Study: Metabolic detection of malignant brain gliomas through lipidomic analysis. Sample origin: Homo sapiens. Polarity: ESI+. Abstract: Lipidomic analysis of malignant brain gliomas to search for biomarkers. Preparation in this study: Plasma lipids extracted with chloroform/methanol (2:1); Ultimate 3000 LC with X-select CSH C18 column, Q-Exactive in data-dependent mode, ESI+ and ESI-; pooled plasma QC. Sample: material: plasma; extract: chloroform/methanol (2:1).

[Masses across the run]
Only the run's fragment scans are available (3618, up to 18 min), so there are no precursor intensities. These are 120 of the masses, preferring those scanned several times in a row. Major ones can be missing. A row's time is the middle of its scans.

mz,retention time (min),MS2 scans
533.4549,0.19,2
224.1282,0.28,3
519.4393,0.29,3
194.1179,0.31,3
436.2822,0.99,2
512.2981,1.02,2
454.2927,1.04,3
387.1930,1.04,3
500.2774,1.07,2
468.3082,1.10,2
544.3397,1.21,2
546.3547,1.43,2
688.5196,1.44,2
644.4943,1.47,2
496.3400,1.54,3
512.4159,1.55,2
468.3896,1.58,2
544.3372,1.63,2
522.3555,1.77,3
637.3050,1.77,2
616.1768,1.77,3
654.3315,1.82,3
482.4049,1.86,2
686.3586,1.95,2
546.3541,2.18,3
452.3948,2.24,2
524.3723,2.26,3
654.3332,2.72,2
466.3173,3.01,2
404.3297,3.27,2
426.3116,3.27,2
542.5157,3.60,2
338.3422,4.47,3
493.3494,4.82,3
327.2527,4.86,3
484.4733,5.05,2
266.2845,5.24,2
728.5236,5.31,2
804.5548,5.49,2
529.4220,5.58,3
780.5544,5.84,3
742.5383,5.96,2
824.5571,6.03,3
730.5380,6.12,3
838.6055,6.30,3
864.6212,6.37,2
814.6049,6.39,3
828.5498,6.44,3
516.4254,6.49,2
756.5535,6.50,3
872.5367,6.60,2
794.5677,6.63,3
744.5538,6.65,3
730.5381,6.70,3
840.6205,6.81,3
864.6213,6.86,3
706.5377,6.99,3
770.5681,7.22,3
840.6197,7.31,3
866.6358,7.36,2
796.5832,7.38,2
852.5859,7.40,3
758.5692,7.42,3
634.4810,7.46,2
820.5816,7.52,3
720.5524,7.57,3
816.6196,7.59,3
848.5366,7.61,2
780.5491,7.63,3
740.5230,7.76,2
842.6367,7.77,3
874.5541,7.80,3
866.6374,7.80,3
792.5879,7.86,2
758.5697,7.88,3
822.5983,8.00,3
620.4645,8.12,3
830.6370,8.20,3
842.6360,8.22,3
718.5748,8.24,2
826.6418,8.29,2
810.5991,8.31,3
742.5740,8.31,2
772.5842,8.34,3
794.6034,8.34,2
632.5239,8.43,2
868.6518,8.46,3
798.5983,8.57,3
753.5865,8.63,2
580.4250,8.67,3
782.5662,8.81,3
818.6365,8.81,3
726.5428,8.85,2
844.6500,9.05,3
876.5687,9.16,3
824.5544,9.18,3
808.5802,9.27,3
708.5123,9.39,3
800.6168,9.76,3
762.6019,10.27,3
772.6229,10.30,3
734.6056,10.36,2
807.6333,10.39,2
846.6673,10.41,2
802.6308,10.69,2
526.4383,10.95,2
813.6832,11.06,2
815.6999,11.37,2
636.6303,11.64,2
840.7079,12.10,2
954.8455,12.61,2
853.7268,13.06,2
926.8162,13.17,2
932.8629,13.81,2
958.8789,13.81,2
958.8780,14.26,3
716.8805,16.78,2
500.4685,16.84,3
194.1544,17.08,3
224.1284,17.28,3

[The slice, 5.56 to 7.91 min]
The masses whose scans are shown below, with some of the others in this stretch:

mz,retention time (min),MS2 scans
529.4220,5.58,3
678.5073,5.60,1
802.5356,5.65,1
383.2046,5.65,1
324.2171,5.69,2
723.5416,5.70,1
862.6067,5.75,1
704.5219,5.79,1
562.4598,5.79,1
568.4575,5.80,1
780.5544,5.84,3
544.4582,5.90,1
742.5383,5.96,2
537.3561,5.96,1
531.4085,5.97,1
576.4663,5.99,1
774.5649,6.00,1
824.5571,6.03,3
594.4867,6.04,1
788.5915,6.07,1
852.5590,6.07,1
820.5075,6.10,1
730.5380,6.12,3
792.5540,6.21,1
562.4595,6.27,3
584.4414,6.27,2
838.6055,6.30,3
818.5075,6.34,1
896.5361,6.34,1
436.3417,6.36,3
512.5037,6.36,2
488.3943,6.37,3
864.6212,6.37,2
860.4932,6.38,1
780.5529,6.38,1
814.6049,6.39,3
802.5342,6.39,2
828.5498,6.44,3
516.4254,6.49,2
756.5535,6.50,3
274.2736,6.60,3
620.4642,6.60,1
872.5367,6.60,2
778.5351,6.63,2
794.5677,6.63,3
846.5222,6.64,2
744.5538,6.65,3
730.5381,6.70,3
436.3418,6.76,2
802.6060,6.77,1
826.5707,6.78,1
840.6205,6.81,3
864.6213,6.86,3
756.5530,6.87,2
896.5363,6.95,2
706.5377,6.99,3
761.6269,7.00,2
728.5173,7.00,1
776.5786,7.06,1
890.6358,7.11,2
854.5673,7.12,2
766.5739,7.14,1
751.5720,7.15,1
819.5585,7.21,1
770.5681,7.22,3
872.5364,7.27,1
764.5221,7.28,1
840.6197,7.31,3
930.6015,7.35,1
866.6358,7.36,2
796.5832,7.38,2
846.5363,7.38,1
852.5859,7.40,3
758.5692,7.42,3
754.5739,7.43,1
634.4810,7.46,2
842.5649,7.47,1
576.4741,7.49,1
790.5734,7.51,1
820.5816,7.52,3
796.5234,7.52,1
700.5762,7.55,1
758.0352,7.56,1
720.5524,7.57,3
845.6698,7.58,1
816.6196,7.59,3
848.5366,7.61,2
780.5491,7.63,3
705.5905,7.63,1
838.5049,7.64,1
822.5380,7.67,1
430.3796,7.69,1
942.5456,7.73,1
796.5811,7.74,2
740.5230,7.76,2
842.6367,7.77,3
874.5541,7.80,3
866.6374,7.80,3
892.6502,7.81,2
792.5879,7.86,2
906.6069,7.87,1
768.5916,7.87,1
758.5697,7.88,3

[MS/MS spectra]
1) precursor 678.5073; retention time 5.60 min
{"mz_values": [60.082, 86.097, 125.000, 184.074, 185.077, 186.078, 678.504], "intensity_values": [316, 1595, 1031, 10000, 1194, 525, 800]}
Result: PC 28:0, C36H72NO8P, [M+H]+; phosphatidylcholine by its class-specific fragments.
Fragment ions: 86.097 = C5H12N+; 125.000 = C2H6O4P+; 184.074 = C5H15NO4P+; 678.504 = precursor

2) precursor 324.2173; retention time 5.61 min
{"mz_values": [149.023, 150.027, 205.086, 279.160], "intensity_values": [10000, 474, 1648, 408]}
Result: [M+NH4]+ of C18H26O4; a weak lead is 2-O-(3-methylbutyl) 1-O-pentyl benzene-1,2-dicarboxylate, CCCCCOC(=O)c1ccccc1C(=O)OCCC(C)C or something close to it. Confidence 0.51. Likely class: Benzene and substituted derivatives.
Fragment ions: 149.023 = C8H5O3+; 279.160 = C16H23O4+

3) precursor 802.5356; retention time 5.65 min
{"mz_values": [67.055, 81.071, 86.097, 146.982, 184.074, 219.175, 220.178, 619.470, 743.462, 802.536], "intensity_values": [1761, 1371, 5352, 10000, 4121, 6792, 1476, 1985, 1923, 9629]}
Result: [M+Na]+ of PC 36:5, C44H78NO8P. This ion alone may not settle the call. Confidence 0.92.
Fragment ions: 67.055 = C5H7+; 81.071 = C6H9+; 86.097 = C5H12N+; 146.982 = C2H5NaO4P+; 219.175 = C15H23O+; 802.536 = precursor

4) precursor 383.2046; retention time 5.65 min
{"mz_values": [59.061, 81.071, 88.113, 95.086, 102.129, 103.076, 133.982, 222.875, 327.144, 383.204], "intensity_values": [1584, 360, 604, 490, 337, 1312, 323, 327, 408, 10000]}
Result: Ion formula probably C18H32NaO7+. The call may need more than this one scan.

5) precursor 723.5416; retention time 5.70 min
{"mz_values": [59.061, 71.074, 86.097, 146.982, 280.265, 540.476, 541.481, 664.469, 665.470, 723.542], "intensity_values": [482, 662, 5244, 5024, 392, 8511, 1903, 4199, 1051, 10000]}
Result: The ion is C39H77N2NaO6P+. Confidence 0.98. Likely class: Sphingolipids.
Fragment ions: 59.061 = C2H7N2+; 86.097 = C5H12N+; 146.982 = C2H5NaO4P+; 280.265 = C18H34NO+; 540.476 = C34H63NNaO2+; 664.469 = C36H68NNaO6P+; 723.542 = precursor

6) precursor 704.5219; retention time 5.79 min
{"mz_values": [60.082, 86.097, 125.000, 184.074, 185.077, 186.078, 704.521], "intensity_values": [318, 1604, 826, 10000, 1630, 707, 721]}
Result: Level 3: PC 30:1 | C38H74NO8P | [M+H]+.
Fragment ions: 86.097 = C5H12N+; 125.000 = C2H6O4P+; 184.074 = C5H15NO4P+; 704.521 = precursor

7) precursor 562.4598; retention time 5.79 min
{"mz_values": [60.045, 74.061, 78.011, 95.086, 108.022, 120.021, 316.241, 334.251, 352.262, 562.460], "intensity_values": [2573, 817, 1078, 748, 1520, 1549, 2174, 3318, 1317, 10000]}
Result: Level 4: C31H64NO5P | [M+H]+.
Fragment ions: 60.045 = C2H6NO+; 74.061 = C3H8NO+; 95.086 = C7H11+; 334.251 = C17H37NO3P+; 352.262 = C17H39NO4P+; 562.460 = precursor

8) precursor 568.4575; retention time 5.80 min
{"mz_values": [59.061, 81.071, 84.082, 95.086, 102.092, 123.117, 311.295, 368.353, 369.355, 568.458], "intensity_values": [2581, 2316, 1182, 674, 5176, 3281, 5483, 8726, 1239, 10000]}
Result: Likely formula C33H61NO6 ([M+H]+, ion C33H62NO6+). Confidence 0.95. Likely class: Fatty Acyls.
Candidates for C33H61NO6 [M+H]+, with the chance of each: CCCCCCCCCCCCCCCCCC(=O)OCCN1C(C)(C)CC(OC(=O)CCC(=O)O)CC1(C)C (in silico) (22%); not listed (78%)
Fragment ions: 81.071 = C6H9+; 84.082 = C5H10N+; 95.086 = C7H11+; 102.092 = C5H12NO+; 123.117 = C9H15+; 311.295 = C20H39O2+; 368.353 = C23H46NO2+; 568.458 = precursor

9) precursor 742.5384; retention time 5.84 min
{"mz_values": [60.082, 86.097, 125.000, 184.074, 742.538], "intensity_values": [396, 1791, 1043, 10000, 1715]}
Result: The ion is C41H77NO8P+. Confidence 1.00. Likely class: Glycerophospholipids.
Fragment ions: 86.097 = C5H12N+; 125.000 = C2H6O4P+; 184.074 = C5H15NO4P+; 742.538 = precursor

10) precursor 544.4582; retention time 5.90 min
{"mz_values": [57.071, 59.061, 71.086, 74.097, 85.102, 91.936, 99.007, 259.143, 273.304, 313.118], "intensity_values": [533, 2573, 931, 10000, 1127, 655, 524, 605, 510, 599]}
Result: The ion is C31H62NO6+. Confidence 0.98. Likely class: Glycerolipids.
Fragment ions: 57.071 = C4H9+; 71.086 = C5H11+; 85.102 = C6H13+

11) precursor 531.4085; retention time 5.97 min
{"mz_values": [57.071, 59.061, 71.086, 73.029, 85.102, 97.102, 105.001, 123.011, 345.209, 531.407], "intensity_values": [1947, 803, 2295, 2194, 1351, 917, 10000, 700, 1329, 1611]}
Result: Level 3: C30H58O5S | [M+H]+ | CCCCCCCCCCCCOC(=O)CCSCCC(=O)OCCCCCCC(O)CCCCC or isomer Branching and double-bond position are not determined by this spectrum. Compound class: Organic acids and derivatives > Carboxylic acids and derivatives.
Fragment ions: 71.086 = C5H11+; 73.029 = C3H5O2+; 85.102 = C6H13+; 97.102 = C7H13+; 105.001 = C3H5O2S+; 123.011 = C3H7O3S+; 531.407 = precursor

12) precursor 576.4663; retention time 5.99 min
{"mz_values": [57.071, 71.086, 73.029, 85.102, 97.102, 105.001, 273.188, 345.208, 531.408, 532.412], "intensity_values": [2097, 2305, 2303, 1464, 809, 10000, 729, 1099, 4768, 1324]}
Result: Likely formula C32H62O5S ([M+NH4]+, ion C32H66NO5S+). Confidence 0.90. Likely class: Carboxylic acids and derivatives.
Candidates for C32H62O5S [M+NH4]+, with the chance of each: CCCCCCCCCCCCCCOC(=O)CCS(=O)CCC(=O)OCCCCCCCCCCCC (in silico) (20%); not listed (80%)
Fragment ions: 57.071 = C4H9+; 71.086 = C5H11+; 73.029 = C3H5O2+; 85.102 = C6H13+; 97.102 = C7H13+; 105.001 = C3H5O2S+; 531.408 = C30H59O5S+

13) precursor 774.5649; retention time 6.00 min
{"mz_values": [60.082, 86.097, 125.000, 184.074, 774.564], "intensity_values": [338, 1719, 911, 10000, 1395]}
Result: The ion is C42H81NO9P+. Confidence 0.95. Likely class: Glycerophospholipids.
Fragment ions: 86.097 = C5H12N+; 125.000 = C2H6O4P+; 184.074 = C5H15NO4P+; 774.564 = precursor

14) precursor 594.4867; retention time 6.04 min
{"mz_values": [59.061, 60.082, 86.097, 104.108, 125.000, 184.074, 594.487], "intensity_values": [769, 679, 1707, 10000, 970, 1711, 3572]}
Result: The ion is C32H69NO6P+. Confidence 1.00. Likely class: Glycerophospholipids.
Fragment ions: 60.082 = C3H10N+; 86.097 = C5H12N+; 104.108 = C5H14NO+; 125.000 = C2H6O4P+; 184.074 = C5H15NO4P+; 594.487 = precursor

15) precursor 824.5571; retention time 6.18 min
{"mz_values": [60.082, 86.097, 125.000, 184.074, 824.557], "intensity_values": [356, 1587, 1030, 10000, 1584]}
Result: A weak lead: PC 36:2, C44H84NO8P, [M+K]+. This ion alone may not settle the call. Confidence 0.54.
Fragment ions: 86.097 = C5H12N+; 824.557 = precursor

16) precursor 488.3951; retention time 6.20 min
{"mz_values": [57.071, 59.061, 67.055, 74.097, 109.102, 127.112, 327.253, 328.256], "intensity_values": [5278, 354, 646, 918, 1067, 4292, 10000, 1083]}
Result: Ion formula probably C27H54NO6+.
Fragment ions: 57.071 = C4H9+; 67.055 = C5H7+; 109.102 = C8H13+; 127.112 = C8H15O+; 327.253 = C19H35O4+

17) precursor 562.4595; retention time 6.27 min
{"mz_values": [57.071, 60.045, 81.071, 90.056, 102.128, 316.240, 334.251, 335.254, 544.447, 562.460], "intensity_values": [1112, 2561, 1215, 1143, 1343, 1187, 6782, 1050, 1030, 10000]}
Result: Formula candidates: C31H65NO5P+, score 0.53. The first would be C31H64NO5P as [M+H]+. Under C31H65NO5P+: fragment formulas: 334.251 C17H37NO3P+, 102.128 C6H16N+, 90.056 C3H8NO2+, 81.071 C6H9+, 60.045 C2H6NO+, 57.071 C4H9+.

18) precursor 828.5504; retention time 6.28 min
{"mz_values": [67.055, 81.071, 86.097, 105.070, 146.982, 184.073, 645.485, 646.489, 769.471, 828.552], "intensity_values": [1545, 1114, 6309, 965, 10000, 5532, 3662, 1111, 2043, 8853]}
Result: Likely formula C46H80NO8P ([M+Na]+, ion C46H80NNaO8P+). Confidence 0.84. Likely class: Glycerophospholipids.
Fragment ions: 67.055 = C5H7+; 81.071 = C6H9+; 86.097 = C5H12N+; 105.070 = C8H9+; 146.982 = C2H5NaO4P+; 828.552 = precursor

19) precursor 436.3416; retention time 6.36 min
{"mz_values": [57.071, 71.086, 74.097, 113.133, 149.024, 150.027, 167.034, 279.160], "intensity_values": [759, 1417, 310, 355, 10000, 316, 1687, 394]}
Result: Likely formula C26H42O4 ([M+NH4]+, ion C26H46NO4+). Confidence 0.93. Likely class: Benzene and substituted derivatives.
Candidates for C26H42O4 [M+NH4]+, with the chance of each: Dinonyl phthalate, CCCCCCCCCOC(=O)c1ccccc1C(=O)OCCCCCCCCC (11%); Octyl decyl phthalate, CCCCCCCCCCOC(=O)c1ccccc1C(=O)OCCCCCCCC (5%); 1-O-heptyl 2-O-undecyl benzene-1,2-dicarboxylate, CCCCCCCCCCCOC(=O)c1ccccc1C(=O)OCCCCCCC (4%); bis(2-ethylheptyl) benzene-1,2-dicarboxylate, CCCCCC(CC)COC(=O)c1ccccc1C(=O)OCC(CC)CCCCC (3%); not listed (77%)
Fragment ions: 57.071 = C4H9+; 71.086 = C5H11+; 149.024 = C8H5O3+; 167.034 = C8H7O4+

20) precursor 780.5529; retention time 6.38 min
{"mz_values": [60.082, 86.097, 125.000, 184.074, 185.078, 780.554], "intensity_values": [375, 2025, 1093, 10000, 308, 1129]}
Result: PC 36:5, C44H78NO8P, [M+H]+; phosphatidylcholine by its class-specific fragments.
Fragment ions: 86.097 = C5H12N+; 125.000 = C2H6O4P+; 184.074 = C5H15NO4P+; 780.554 = precursor

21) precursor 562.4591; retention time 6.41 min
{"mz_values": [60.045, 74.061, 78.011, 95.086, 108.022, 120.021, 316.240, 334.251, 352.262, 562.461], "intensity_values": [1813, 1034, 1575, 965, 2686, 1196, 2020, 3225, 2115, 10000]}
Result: Formula candidates: C31H65NO5P+, score 0.53; C33H60N3O4+, score 0.11. The first would be C31H64NO5P as [M+H]+. Under C31H65NO5P+: assigned product ions: 352.262 C17H39NO4P+, 334.251 C17H37NO3P+, 95.086 C7H11+, 74.061 C3H8NO+, 60.045 C2H6NO+.

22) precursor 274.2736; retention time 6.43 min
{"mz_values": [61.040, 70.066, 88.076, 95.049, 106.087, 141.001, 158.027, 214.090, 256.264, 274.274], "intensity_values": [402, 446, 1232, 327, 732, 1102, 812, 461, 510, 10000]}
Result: The ion is C16H36NO2+.

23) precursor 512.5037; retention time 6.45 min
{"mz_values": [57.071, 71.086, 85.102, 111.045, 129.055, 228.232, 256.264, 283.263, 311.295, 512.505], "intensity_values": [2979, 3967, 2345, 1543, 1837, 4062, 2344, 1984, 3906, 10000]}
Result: Ion formula probably C32H66NO3+. Confidence 0.70.
Fragment ions: 57.071 = C4H9+; 71.086 = C5H11+; 85.102 = C6H13+; 111.045 = C6H7O2+; 129.055 = C6H9O3+; 228.232 = C14H30NO+; 256.264 = C16H34NO+; 311.295 = C20H39O2+; 512.505 = precursor

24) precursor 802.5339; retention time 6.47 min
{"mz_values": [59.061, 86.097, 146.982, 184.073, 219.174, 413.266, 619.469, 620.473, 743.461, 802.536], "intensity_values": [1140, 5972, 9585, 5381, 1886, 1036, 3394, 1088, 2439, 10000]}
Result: Comes out with scan 20, and the two masses fit one molecule, C44H78NO8P, as [M+H]+ there and [M+Na]+ here. The ion is then C44H78NNaO8P+.
Fragment ions: 86.097 = C5H12N+; 146.982 = C2H5NaO4P+; 219.174 = C13H24NaO+; 802.536 = precursor

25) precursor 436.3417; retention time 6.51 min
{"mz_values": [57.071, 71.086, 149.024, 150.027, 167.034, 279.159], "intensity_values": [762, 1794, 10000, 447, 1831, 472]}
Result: Likely formula C26H42O4 ([M+NH4]+, ion C26H46NO4+). Confidence 0.93. Likely class: Benzene and substituted derivatives.
Candidates for C26H42O4 [M+NH4]+, with the chance of each: Dinonyl phthalate, CCCCCCCCCOC(=O)c1ccccc1C(=O)OCCCCCCCCC (11%); Octyl decyl phthalate, CCCCCCCCCCOC(=O)c1ccccc1C(=O)OCCCCCCCC (5%); 1-O-heptyl 2-O-undecyl benzene-1,2-dicarboxylate, CCCCCCCCCCCOC(=O)c1ccccc1C(=O)OCCCCCCC (4%); bis(2-ethylheptyl) benzene-1,2-dicarboxylate, CCCCCC(CC)COC(=O)c1ccccc1C(=O)OCC(CC)CCCCC (3%); not listed (77%)
Fragment ions: 57.071 = C4H9+; 71.086 = C5H11+; 149.024 = C8H5O3+; 167.034 = C8H7O4+

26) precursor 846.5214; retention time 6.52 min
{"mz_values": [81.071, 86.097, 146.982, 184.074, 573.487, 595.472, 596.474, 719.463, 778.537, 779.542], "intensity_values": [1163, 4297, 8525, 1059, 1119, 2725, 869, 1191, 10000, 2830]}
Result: By mass alone: 86.097 C5H12N+, 81.071 C6H9+.

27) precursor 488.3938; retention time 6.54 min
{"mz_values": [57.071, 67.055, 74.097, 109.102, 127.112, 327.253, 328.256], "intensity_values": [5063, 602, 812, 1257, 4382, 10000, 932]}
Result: Ion formula probably C27H54NO6+.
Fragment ions: 57.071 = C4H9+; 67.055 = C5H7+; 109.102 = C8H13+; 127.112 = C8H15O+; 327.253 = C19H35O4+

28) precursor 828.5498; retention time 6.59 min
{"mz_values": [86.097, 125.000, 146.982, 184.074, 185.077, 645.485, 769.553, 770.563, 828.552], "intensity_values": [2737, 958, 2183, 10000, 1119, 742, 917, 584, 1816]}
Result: Probably PC 40:9, C48H78NO8P, as [M+H]+. Confidence 0.84.
Fragment ions: 86.097 = C5H12N+; 125.000 = C2H6O4P+; 184.074 = C5H15NO4P+; 828.552 = precursor

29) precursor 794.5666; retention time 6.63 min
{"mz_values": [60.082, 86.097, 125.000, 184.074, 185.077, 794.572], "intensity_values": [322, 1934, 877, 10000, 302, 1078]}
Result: Ion formula probably C45H81NO8P+. Confidence 0.62.
Fragment ions: 86.097 = C5H12N+; 125.000 = C2H6O4P+; 184.074 = C5H15NO4P+; 794.572 = precursor

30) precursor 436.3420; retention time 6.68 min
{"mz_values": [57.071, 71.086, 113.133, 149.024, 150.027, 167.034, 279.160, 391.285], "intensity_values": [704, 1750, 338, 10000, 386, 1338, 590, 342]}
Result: Likely formula C26H42O4 ([M+NH4]+, ion C26H46NO4+). Confidence 0.93. Likely class: Benzene and substituted derivatives.
Candidates for C26H42O4 [M+NH4]+, with the chance of each: Dinonyl phthalate, CCCCCCCCCOC(=O)c1ccccc1C(=O)OCCCCCCCCC (11%); Octyl decyl phthalate, CCCCCCCCCCOC(=O)c1ccccc1C(=O)OCCCCCCCC (5%); 1-O-heptyl 2-O-undecyl benzene-1,2-dicarboxylate, CCCCCCCCCCCOC(=O)c1ccccc1C(=O)OCCCCCCC (4%); bis(2-ethylheptyl) benzene-1,2-dicarboxylate, CCCCCC(CC)COC(=O)c1ccccc1C(=O)OCC(CC)CCCCC (3%); not listed (77%)
Fragment ions: 57.071 = C4H9+; 71.086 = C5H11+; 149.024 = C8H5O3+; 167.034 = C8H7O4+; 279.160 = C16H23O4+

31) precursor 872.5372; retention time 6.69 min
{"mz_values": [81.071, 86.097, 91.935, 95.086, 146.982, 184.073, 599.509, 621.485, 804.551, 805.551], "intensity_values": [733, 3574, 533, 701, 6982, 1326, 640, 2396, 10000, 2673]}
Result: Ion formula probably C47H80NNaO10P+. This ion alone may not settle the call. Confidence 0.53.
Fragment ions: 81.071 = C6H9+; 86.097 = C5H12N+; 95.086 = C7H11+; 146.982 = C2H5NaO4P+

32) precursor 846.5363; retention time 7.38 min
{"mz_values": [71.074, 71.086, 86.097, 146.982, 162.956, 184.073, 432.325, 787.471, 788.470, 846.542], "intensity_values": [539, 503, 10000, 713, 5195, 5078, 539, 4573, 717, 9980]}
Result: By mass alone: 86.097 C5H12N+, 71.086 C5H11+.

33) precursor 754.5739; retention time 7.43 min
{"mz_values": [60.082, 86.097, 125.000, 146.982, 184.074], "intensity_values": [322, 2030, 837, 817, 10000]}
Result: Ion formula probably C43H81NO7P+. Confidence 0.66.
Fragment ions: 86.097 = C5H12N+; 125.000 = C2H6O4P+; 184.074 = C5H15NO4P+

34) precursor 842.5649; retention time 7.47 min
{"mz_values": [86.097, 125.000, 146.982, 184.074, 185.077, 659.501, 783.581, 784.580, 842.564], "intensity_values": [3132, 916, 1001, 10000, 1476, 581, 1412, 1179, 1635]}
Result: Ion formula probably C47H82NNaO8P+. Confidence 0.79. Likely class: Glycerophospholipids.
Fragment ions: 86.097 = C5H12N+; 146.982 = C2H5NaO4P+; 784.580 = C46H82NaO6P+•; 842.564 = precursor

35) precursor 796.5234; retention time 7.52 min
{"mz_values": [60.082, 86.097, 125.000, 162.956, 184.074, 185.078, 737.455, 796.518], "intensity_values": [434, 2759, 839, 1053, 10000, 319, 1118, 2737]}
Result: A weak lead: PC 34:2, C42H80NO8P, [M+K]+. This ion alone may not settle the call. Confidence 0.53.
Fragment ions: 60.082 = C3H10N+; 86.097 = C5H12N+; 162.956 = C2H5KO4P+; 737.455 = C39H71KO8P+

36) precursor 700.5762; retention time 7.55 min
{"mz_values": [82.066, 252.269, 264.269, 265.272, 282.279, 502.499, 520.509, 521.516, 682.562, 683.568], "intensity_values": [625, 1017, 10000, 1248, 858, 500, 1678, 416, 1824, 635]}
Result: A weak lead: HexCer 34:1;O2, C40H77NO8, [M+H]+. Confidence 0.61.
Fragment ions: 82.066 = C5H8N+; 252.269 = C17H34N+; 264.269 = C18H34N+; 502.499 = C34H64NO+; 682.562 = C40H76NO7+

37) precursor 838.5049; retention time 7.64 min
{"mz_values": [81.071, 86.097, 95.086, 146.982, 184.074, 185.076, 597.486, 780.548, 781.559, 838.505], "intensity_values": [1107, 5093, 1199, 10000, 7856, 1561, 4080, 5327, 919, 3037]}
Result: By mass alone: 95.086 C7H11+, 86.097 C5H12N+, 81.071 C6H9+.

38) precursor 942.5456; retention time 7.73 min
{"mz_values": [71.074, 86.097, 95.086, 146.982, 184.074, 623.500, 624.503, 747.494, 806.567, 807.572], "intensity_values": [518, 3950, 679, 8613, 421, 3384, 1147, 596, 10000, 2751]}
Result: By mass alone: 95.086 C7H11+, 86.097 C5H12N+.

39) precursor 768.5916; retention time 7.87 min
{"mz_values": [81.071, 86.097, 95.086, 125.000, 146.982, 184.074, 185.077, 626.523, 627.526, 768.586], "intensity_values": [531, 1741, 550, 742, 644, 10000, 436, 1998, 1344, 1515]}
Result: Ion formula probably C44H83NO7P+. Confidence 0.89. Likely class: Glycerophospholipids.
Fragment ions: 81.071 = C6H9+; 86.097 = C5H12N+; 95.086 = C7H11+; 125.000 = C2H6O4P+; 184.074 = C5H15NO4P+; 627.526 = C40H69NO4+•; 768.586 = precursor

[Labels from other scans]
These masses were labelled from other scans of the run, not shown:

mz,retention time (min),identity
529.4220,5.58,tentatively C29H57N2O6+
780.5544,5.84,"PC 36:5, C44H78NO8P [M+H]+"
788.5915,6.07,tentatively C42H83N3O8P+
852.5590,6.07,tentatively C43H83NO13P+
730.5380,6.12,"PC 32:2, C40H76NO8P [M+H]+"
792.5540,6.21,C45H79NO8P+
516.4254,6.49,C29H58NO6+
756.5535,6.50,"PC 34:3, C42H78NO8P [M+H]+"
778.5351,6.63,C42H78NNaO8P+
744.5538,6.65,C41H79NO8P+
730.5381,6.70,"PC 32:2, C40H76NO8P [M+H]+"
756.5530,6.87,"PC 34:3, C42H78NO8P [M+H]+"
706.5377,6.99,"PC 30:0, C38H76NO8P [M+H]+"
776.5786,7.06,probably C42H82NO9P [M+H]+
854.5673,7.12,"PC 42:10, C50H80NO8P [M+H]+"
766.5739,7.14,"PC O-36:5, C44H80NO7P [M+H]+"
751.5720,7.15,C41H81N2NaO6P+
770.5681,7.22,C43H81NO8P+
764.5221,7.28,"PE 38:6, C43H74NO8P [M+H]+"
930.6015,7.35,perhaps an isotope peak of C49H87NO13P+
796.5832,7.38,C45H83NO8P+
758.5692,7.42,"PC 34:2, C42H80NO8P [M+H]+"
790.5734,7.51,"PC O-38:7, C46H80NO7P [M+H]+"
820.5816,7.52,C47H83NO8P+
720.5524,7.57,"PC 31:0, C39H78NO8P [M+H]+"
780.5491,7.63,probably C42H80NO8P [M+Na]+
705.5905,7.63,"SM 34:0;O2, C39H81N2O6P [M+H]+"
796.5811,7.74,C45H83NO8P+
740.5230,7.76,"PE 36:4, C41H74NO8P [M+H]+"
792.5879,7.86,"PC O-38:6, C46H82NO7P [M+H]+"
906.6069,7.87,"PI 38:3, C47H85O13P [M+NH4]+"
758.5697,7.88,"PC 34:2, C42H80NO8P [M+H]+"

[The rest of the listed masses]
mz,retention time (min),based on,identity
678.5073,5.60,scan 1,"PC 28:0, C36H72NO8P [M+H]+"
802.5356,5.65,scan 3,"likely PC 36:5, C44H78NO8P [M+Na]+"
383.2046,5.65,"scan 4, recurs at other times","tentatively C18H32NaO7+ (perhaps background, or a peak's tail)"
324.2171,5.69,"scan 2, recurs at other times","tentatively 2-O-(3-methylbutyl) 1-O-pentyl benzene-1,2-dicarboxylate or an isomer, C18H26O4 [M+NH4]+, usually a lab contaminant (perhaps background, or a peak's tail)"
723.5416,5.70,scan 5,C39H77N2NaO6P+
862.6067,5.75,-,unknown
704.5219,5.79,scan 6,"PC 30:1, C38H74NO8P [M+H]+"
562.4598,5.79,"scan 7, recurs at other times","probably C31H64NO5P [M+H]+ (perhaps background, or a peak's tail)"
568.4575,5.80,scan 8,probably C33H61NO6 [M+H]+
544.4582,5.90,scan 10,C31H62NO6+
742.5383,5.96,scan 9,C41H77NO8P+
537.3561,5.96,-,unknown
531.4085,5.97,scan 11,"tentatively CCCCCCCCCCCCOC(=O)CCSCCC(=O)OCCCCCCC(O)CCCCC or an isomer, C30H58O5S [M+H]+, usually a lab contaminant"
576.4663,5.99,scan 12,probably C32H62O5S [M+NH4]+
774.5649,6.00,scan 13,C42H81NO9P+
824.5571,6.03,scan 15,"tentatively PC 36:2, C44H84NO8P [M+K]+"
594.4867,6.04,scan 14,C32H69NO6P+
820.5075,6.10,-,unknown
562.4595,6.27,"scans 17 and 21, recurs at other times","unknown (perhaps background, or a peak's tail)"
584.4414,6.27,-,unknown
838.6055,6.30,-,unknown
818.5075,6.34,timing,probably [M+K]+ of the molecule that gives 780.5529 (PC 36:5)
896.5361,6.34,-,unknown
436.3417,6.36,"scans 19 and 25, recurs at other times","probably C26H42O4 [M+NH4]+ (perhaps background, or a peak's tail)"
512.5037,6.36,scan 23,tentatively C32H66NO3+
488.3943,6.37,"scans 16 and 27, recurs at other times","tentatively C27H54NO6+ (perhaps background, or a peak's tail)"
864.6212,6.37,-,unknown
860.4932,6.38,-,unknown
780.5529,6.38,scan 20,"PC 36:5, C44H78NO8P [M+H]+"
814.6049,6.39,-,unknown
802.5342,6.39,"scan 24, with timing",probably [M+Na]+ of the molecule that gives 780.5529 (PC 36:5)
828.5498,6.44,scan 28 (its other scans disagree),"likely PC 40:9, C48H78NO8P [M+H]+"
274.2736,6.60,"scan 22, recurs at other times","probably C16H36NO2+ (perhaps background, or a peak's tail)"
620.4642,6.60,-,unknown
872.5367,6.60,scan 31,tentatively C47H80NNaO10P+
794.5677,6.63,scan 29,tentatively C45H81NO8P+
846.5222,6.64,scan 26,unknown
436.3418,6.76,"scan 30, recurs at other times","probably C26H42O4 [M+NH4]+ (perhaps background, or a peak's tail)"
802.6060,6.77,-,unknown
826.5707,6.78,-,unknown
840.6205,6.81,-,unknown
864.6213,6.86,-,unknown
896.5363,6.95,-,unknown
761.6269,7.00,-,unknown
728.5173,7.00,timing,probably [M+Na]+ of the molecule that gives 706.5377 (PC 30:0)
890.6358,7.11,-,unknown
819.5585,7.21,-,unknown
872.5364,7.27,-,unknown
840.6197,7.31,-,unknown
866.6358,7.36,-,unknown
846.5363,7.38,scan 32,unknown
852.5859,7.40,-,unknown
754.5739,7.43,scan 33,tentatively C43H81NO7P+
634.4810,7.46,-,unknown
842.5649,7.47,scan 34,tentatively C47H82NNaO8P+
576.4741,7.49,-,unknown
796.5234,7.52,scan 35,"tentatively PC 34:2, C42H80NO8P [M+K]+"
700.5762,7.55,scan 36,"tentatively HexCer 34:1;O2, C40H77NO8 [M+H]+"
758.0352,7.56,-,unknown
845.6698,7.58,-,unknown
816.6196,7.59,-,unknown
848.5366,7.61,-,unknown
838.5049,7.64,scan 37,unknown
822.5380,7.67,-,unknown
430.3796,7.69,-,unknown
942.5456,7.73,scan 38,unknown
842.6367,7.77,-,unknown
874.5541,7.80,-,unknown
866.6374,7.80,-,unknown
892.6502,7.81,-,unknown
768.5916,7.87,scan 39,tentatively C44H83NO7P+

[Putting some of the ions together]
- At 6.38 min, 3 masses probably come from one molecule, PC 36:5 (C44H78NO8P): 780.5529 [M+H]+, 802.5342 [M+Na]+ and 818.5075 [M+K]+.
- At 6.99 min, 2 masses probably come from one molecule, PC 30:0 (C38H76NO8P): 706.5377 [M+H]+ and 728.5173 [M+Na]+.